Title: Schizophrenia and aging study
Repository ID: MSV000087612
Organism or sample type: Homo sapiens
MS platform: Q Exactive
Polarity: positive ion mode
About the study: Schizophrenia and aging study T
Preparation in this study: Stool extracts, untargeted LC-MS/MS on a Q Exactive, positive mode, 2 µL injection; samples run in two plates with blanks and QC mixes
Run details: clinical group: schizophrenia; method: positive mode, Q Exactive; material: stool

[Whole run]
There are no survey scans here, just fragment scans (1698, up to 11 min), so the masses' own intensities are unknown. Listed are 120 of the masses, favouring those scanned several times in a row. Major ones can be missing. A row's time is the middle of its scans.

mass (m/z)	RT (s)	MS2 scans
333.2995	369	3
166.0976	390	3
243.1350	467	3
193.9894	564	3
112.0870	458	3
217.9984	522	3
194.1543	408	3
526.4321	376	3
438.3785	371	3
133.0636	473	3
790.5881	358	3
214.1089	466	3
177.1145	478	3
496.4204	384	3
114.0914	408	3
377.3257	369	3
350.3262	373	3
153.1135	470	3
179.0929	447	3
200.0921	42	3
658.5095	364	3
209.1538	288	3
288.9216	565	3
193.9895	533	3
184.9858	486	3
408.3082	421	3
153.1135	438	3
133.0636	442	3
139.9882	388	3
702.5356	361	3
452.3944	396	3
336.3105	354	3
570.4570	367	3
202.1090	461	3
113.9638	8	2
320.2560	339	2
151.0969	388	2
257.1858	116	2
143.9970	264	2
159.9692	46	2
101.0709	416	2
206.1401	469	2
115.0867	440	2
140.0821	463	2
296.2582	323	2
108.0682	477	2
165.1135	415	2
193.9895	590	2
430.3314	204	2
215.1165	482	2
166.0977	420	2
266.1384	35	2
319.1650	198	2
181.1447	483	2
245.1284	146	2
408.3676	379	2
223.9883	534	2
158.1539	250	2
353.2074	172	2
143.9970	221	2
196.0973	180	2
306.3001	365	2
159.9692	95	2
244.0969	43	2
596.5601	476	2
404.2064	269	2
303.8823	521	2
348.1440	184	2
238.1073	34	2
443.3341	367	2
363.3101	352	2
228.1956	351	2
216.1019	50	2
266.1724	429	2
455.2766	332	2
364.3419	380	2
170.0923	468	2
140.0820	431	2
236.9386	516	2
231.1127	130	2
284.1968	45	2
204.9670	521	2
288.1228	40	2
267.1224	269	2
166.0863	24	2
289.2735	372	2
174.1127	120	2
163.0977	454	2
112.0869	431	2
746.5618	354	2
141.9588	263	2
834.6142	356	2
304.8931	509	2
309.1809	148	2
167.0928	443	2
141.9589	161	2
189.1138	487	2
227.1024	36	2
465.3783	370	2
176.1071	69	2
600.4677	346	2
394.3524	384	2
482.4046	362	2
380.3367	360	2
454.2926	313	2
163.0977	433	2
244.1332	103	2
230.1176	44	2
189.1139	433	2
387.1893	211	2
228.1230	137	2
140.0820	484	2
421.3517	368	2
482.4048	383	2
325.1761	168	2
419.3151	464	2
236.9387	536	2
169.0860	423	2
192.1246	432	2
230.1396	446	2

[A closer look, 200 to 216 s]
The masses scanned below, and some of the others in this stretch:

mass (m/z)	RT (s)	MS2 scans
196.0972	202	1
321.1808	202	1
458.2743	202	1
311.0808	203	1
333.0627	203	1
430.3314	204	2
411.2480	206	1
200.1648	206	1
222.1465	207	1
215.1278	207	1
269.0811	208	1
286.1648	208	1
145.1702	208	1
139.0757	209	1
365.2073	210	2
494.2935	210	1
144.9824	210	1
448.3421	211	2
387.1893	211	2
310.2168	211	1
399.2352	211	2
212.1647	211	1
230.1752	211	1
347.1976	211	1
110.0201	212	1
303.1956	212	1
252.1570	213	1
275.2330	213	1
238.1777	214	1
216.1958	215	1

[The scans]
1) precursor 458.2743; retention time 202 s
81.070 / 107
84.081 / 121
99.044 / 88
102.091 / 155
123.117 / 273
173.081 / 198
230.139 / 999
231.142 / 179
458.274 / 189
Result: Composition C23H40NO8+; not identified further. Class: Carboxylic acids and derivatives.
Fragment ions: m/z 81.070 C6H9+ | m/z 84.081 C5H10N+ | m/z 99.044 C5H7O2+ | m/z 102.091 C5H12NO+ | m/z 123.117 C9H15+ | m/z 173.081 C8H13O4+ | m/z 230.139 C11H20NO4+ | m/z 458.274 precursor

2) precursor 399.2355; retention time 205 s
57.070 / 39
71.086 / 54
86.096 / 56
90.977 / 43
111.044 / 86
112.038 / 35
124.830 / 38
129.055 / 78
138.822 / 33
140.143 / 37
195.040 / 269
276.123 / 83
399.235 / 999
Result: Fragments with one fitting formula: 140.143 C9H18N+, 129.055 C6H9O3+, 111.044 C6H7O2+, 86.096 C5H12N+, 71.086 C5H11+, 57.070 C4H9+.

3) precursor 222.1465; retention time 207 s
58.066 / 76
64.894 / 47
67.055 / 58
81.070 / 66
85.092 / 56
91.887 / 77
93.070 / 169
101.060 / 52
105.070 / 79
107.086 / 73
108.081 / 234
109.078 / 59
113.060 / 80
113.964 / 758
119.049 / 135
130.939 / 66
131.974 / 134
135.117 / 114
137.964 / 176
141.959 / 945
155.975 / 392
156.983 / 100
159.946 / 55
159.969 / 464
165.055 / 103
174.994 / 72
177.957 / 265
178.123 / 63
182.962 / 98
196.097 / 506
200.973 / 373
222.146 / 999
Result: Composition C11H21NNaO2+; not identified further. This ion alone may not settle the call. Much of the strong signal is not assigned to this ion.

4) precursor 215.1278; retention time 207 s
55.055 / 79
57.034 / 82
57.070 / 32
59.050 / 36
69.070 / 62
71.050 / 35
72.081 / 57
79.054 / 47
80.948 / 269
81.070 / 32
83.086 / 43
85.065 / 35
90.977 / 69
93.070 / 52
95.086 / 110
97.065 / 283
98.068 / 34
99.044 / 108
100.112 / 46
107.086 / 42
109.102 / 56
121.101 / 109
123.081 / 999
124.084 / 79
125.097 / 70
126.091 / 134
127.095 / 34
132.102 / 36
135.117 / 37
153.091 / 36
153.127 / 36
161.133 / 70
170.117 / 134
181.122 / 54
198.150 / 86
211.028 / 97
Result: Ion C11H19O4+, likely [M+H]+ of C11H18O4; structure open.
Fragment ions: m/z 55.055 C4H7+ | m/z 57.034 C3H5O+ | m/z 69.070 C5H9+ | m/z 79.054 C6H7+ | m/z 83.086 C6H11+ | m/z 93.070 C7H9+ | m/z 95.086 C7H11+ | m/z 97.065 C6H9O+ | m/z 99.044 C5H7O2+ | m/z 107.086 C8H11+ | m/z 109.102 C8H13+ | m/z 121.101 C9H13+ loss of C2H6O4 | m/z 123.081 C8H11O+ loss of C3H8O3 | m/z 125.097 C8H13O+ loss of C3H6O3
Ranked candidates for C11H18O4 [M+H]+: 0.13 COC1OC2(C)CC3CCCCC31OO2 | 0.87 not listed

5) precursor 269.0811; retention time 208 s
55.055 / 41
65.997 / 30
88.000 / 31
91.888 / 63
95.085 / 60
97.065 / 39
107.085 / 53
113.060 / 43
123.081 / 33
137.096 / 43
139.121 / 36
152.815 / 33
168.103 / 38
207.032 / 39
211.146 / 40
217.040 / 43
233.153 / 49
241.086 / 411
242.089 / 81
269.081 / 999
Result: Composition C16H13O4+; not identified further. This scan alone may not settle the call.

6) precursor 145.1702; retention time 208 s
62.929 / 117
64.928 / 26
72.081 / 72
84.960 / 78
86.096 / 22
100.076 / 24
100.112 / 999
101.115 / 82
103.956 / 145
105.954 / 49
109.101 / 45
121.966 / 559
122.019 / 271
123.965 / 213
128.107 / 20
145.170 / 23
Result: Ion C8H21N2+, likely [M+H]+ of C8H20N2; structure open. Much of the strong signal is not assigned to this ion.

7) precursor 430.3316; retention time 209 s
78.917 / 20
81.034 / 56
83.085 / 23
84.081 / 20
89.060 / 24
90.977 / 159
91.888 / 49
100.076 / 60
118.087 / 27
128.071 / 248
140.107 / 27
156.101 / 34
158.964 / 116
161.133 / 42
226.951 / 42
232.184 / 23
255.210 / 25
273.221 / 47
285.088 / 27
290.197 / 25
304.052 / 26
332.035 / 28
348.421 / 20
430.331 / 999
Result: Ion formula probably C27H44NO3+.
Fragment ions: m/z 81.034 C5H5O+ | m/z 83.085 C6H11+ | m/z 84.081 C5H10N+ | m/z 100.076 C5H10NO+ | m/z 118.087 C5H12NO2+ | m/z 128.071 C6H10NO2+ | m/z 140.107 C8H14NO+ | m/z 156.101 C8H14NO2+ | m/z 161.133 C12H17+ | m/z 255.210 C19H27+ | m/z 273.221 C19H29O+ | m/z 430.331 precursor

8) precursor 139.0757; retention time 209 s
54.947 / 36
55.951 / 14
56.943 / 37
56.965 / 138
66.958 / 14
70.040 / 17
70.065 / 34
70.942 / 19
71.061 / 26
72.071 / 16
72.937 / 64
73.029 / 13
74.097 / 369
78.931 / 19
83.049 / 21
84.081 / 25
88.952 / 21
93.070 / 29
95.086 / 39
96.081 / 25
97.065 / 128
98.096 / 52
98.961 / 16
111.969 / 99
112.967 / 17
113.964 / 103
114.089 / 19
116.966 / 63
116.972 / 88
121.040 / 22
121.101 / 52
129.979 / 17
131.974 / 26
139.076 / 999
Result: Ion formula probably C8H11O2+. The call may need more than this one scan.

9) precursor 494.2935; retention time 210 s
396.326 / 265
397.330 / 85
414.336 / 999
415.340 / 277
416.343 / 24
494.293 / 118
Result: Ion C27H44NO5S+, likely [M+H]+ of C27H43NO5S; structure open.
Fragment ions: m/z 396.326 C27H42NO+ loss of H2O4S | m/z 414.336 C27H44NO2+ loss of SO3 | m/z 494.293 precursor

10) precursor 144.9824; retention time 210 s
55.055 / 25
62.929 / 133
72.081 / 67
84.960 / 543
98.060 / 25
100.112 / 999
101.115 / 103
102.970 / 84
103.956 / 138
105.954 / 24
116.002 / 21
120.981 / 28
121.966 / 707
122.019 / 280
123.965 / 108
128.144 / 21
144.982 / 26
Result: Reads as inorganic or metal-containing ion.

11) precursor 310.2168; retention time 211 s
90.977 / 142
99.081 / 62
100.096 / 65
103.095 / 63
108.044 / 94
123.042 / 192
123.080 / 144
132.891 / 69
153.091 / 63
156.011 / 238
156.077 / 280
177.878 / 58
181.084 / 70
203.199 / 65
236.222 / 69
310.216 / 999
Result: Fragments with one fitting formula: 123.080 C8H11O+, 108.044 C6H6NO+, 99.081 C6H11O+.

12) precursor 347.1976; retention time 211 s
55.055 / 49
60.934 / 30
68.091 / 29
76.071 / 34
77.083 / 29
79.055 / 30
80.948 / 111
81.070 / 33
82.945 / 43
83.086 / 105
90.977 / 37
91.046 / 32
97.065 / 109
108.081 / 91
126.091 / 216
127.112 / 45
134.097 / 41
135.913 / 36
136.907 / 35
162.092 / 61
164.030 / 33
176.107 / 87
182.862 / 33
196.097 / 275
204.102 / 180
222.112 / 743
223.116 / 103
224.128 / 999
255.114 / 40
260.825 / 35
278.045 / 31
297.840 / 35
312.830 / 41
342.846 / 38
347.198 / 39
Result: Fragments with one fitting formula: 126.091 C7H12NO+, 108.081 C7H10N+, 97.065 C6H9O+, 83.086 C6H11+.

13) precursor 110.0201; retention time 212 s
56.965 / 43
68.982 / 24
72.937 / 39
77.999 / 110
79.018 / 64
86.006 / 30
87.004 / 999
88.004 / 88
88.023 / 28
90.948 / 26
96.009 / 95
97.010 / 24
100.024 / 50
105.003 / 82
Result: Reads as inorganic or metal-containing ion. This scan alone may not settle the call.

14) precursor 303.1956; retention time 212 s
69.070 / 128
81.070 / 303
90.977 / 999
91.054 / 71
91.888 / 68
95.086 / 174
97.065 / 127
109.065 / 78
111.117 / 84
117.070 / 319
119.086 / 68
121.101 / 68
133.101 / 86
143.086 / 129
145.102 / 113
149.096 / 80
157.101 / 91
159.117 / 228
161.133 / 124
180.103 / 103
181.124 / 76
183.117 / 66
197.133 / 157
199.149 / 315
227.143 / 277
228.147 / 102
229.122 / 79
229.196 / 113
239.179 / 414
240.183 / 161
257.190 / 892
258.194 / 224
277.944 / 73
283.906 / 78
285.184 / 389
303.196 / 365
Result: Ion C19H27O3+, likely [M+H]+ of C19H26O3; structure open.
Fragment ions: m/z 69.070 C5H9+ | m/z 81.070 C6H9+ | m/z 91.054 C7H7+ | m/z 95.086 C7H11+ | m/z 97.065 C6H9O+ | m/z 109.065 C7H9O+ | m/z 111.117 C8H15+ | m/z 117.070 C9H9+ | m/z 119.086 C9H11+ | m/z 121.101 C9H13+ | m/z 133.101 C10H13+ | m/z 143.086 C11H11+ | m/z 145.102 C11H13+ | m/z 149.096 C10H13O+ | m/z 157.101 C12H13+ | m/z 159.117 C12H15+ | m/z 161.133 C12H17+ | m/z 183.117 C14H15+ | m/z 197.133 C15H17+ | m/z 199.149 C15H19+ | m/z 227.143 C16H19O+ loss of C3H8O2 | m/z 229.122 C15H17O2+ loss of C4H10O | m/z 229.196 C17H25+ loss of C2H2O3 | m/z 239.179 C18H23+ loss of CH2O2 + H2O | m/z 257.190 C18H25O+ loss of CH2O2 | m/z 285.184 C19H25O2+ loss of H2O | m/z 303.196 precursor

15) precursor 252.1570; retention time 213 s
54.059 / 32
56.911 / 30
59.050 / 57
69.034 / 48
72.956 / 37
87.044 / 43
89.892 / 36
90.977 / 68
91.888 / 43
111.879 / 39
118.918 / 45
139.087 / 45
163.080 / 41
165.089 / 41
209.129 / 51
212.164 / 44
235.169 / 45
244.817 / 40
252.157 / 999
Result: Composition C12H23NNaO3+; not identified further. This ion alone may not settle the call.

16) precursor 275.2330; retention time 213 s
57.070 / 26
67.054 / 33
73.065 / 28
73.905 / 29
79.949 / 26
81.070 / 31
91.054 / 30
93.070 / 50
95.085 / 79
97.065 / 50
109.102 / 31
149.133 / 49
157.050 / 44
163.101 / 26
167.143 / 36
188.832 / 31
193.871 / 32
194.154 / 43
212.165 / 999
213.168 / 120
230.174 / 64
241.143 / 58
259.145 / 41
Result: Ion C14H31N2O3+, likely [M+NH4]+ of C14H27NO3; structure open.
Fragment ions: m/z 93.070 C7H9+ | m/z 95.085 C7H11+ | m/z 97.065 C6H9O+ | m/z 149.133 C11H17+ | m/z 194.154 C12H20NO+ | m/z 212.165 C12H22NO2+
Ranked candidates for C14H27NO3 [M+NH4]+: 0.24 12-(dimethylamino)-12-oxododecanoic acid, CN(C)C(=O)CCCCCCCCCCC(=O)O | 0.21 12-(ethylamino)-12-oxododecanoic acid, CCNC(=O)CCCCCCCCCCC(=O)O | 0.03 N-Lauroylglycine, CCCCCCCCCCCC(=O)NCC(=O)O | 0.52 not listed

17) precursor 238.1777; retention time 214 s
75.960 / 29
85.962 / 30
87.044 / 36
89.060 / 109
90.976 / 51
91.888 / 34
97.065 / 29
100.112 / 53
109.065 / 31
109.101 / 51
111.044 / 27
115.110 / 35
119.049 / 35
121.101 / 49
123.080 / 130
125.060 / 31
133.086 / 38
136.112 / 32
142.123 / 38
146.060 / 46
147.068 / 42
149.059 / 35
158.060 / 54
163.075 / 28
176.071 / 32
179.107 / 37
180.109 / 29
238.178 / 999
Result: Composition C12H25NNaO2+; not identified further. This ion alone may not settle the call.
Fragment ions: m/z 87.044 C4H7O2+ | m/z 97.065 C6H9O+ | m/z 100.112 C6H14N+ | m/z 109.065 C7H9O+ | m/z 109.101 C8H13+ | m/z 121.101 C9H13+ | m/z 123.080 C8H11O+ | m/z 136.112 C9H14N+ | m/z 142.123 C8H16NO+ loss of C4H9NaO | m/z 238.178 precursor

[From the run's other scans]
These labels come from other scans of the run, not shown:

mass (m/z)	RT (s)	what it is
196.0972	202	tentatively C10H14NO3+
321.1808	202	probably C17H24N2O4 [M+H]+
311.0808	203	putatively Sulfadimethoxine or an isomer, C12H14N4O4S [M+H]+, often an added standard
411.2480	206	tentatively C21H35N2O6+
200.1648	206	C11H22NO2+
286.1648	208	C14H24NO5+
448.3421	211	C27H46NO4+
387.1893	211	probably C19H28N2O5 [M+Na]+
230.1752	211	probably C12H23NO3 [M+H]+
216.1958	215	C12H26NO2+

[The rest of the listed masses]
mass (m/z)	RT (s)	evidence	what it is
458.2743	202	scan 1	C23H40NO8+
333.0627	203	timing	probably [M+Na]+ of the molecule that gives 311.0808 (putatively Sulfadimethoxine or an isomer), often an added standard
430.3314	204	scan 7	tentatively C27H44NO3+
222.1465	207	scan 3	probably C11H21NNaO2+ (the spectrum may be mixed)
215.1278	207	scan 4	probably C11H18O4 [M+H]+
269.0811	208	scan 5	probably C16H13O4+
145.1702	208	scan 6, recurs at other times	probably C8H20N2 [M+H]+ (the spectrum may be mixed) (perhaps background, or a peak's tail)
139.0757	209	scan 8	tentatively C8H11O2+
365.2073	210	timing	probably [M+H]+ of the molecule that gives 387.1893 (C19H28N2O5)
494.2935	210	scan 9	probably C27H43NO5S [M+H]+
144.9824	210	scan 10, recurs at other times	probably an inorganic or metal-containing ion (perhaps background, or a peak's tail)
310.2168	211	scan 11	no label
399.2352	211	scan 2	no label
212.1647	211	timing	probably [M+H-H2O]+ of the molecule that gives 230.1752 (C12H23NO3)
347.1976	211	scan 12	no label
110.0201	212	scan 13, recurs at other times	probably an inorganic or metal-containing ion (perhaps background, or a peak's tail)
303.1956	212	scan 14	probably C19H26O3 [M+H]+
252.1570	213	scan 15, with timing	probably [M+Na]+ of the molecule that gives 230.1752 (C12H23NO3)
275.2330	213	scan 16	probably C14H27NO3 [M+NH4]+
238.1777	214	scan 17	probably C12H25NNaO2+

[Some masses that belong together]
- At 203 s, 2 masses probably come from one molecule, putatively Sulfadimethoxine or an isomer (C12H14N4O4S), often an added standard: 311.0808 [M+H]+ and 333.0627 [M+Na]+.
- At 211 s, 2 masses probably come from one molecule, C19H28N2O5: 387.1893 [M+Na]+ and 365.2073 [M+H]+.
- At 211 s, 3 masses probably come from one molecule, C12H23NO3: 230.1752 [M+H]+, 252.1570 [M+Na]+ and 212.1647 [M+H-H2O]+.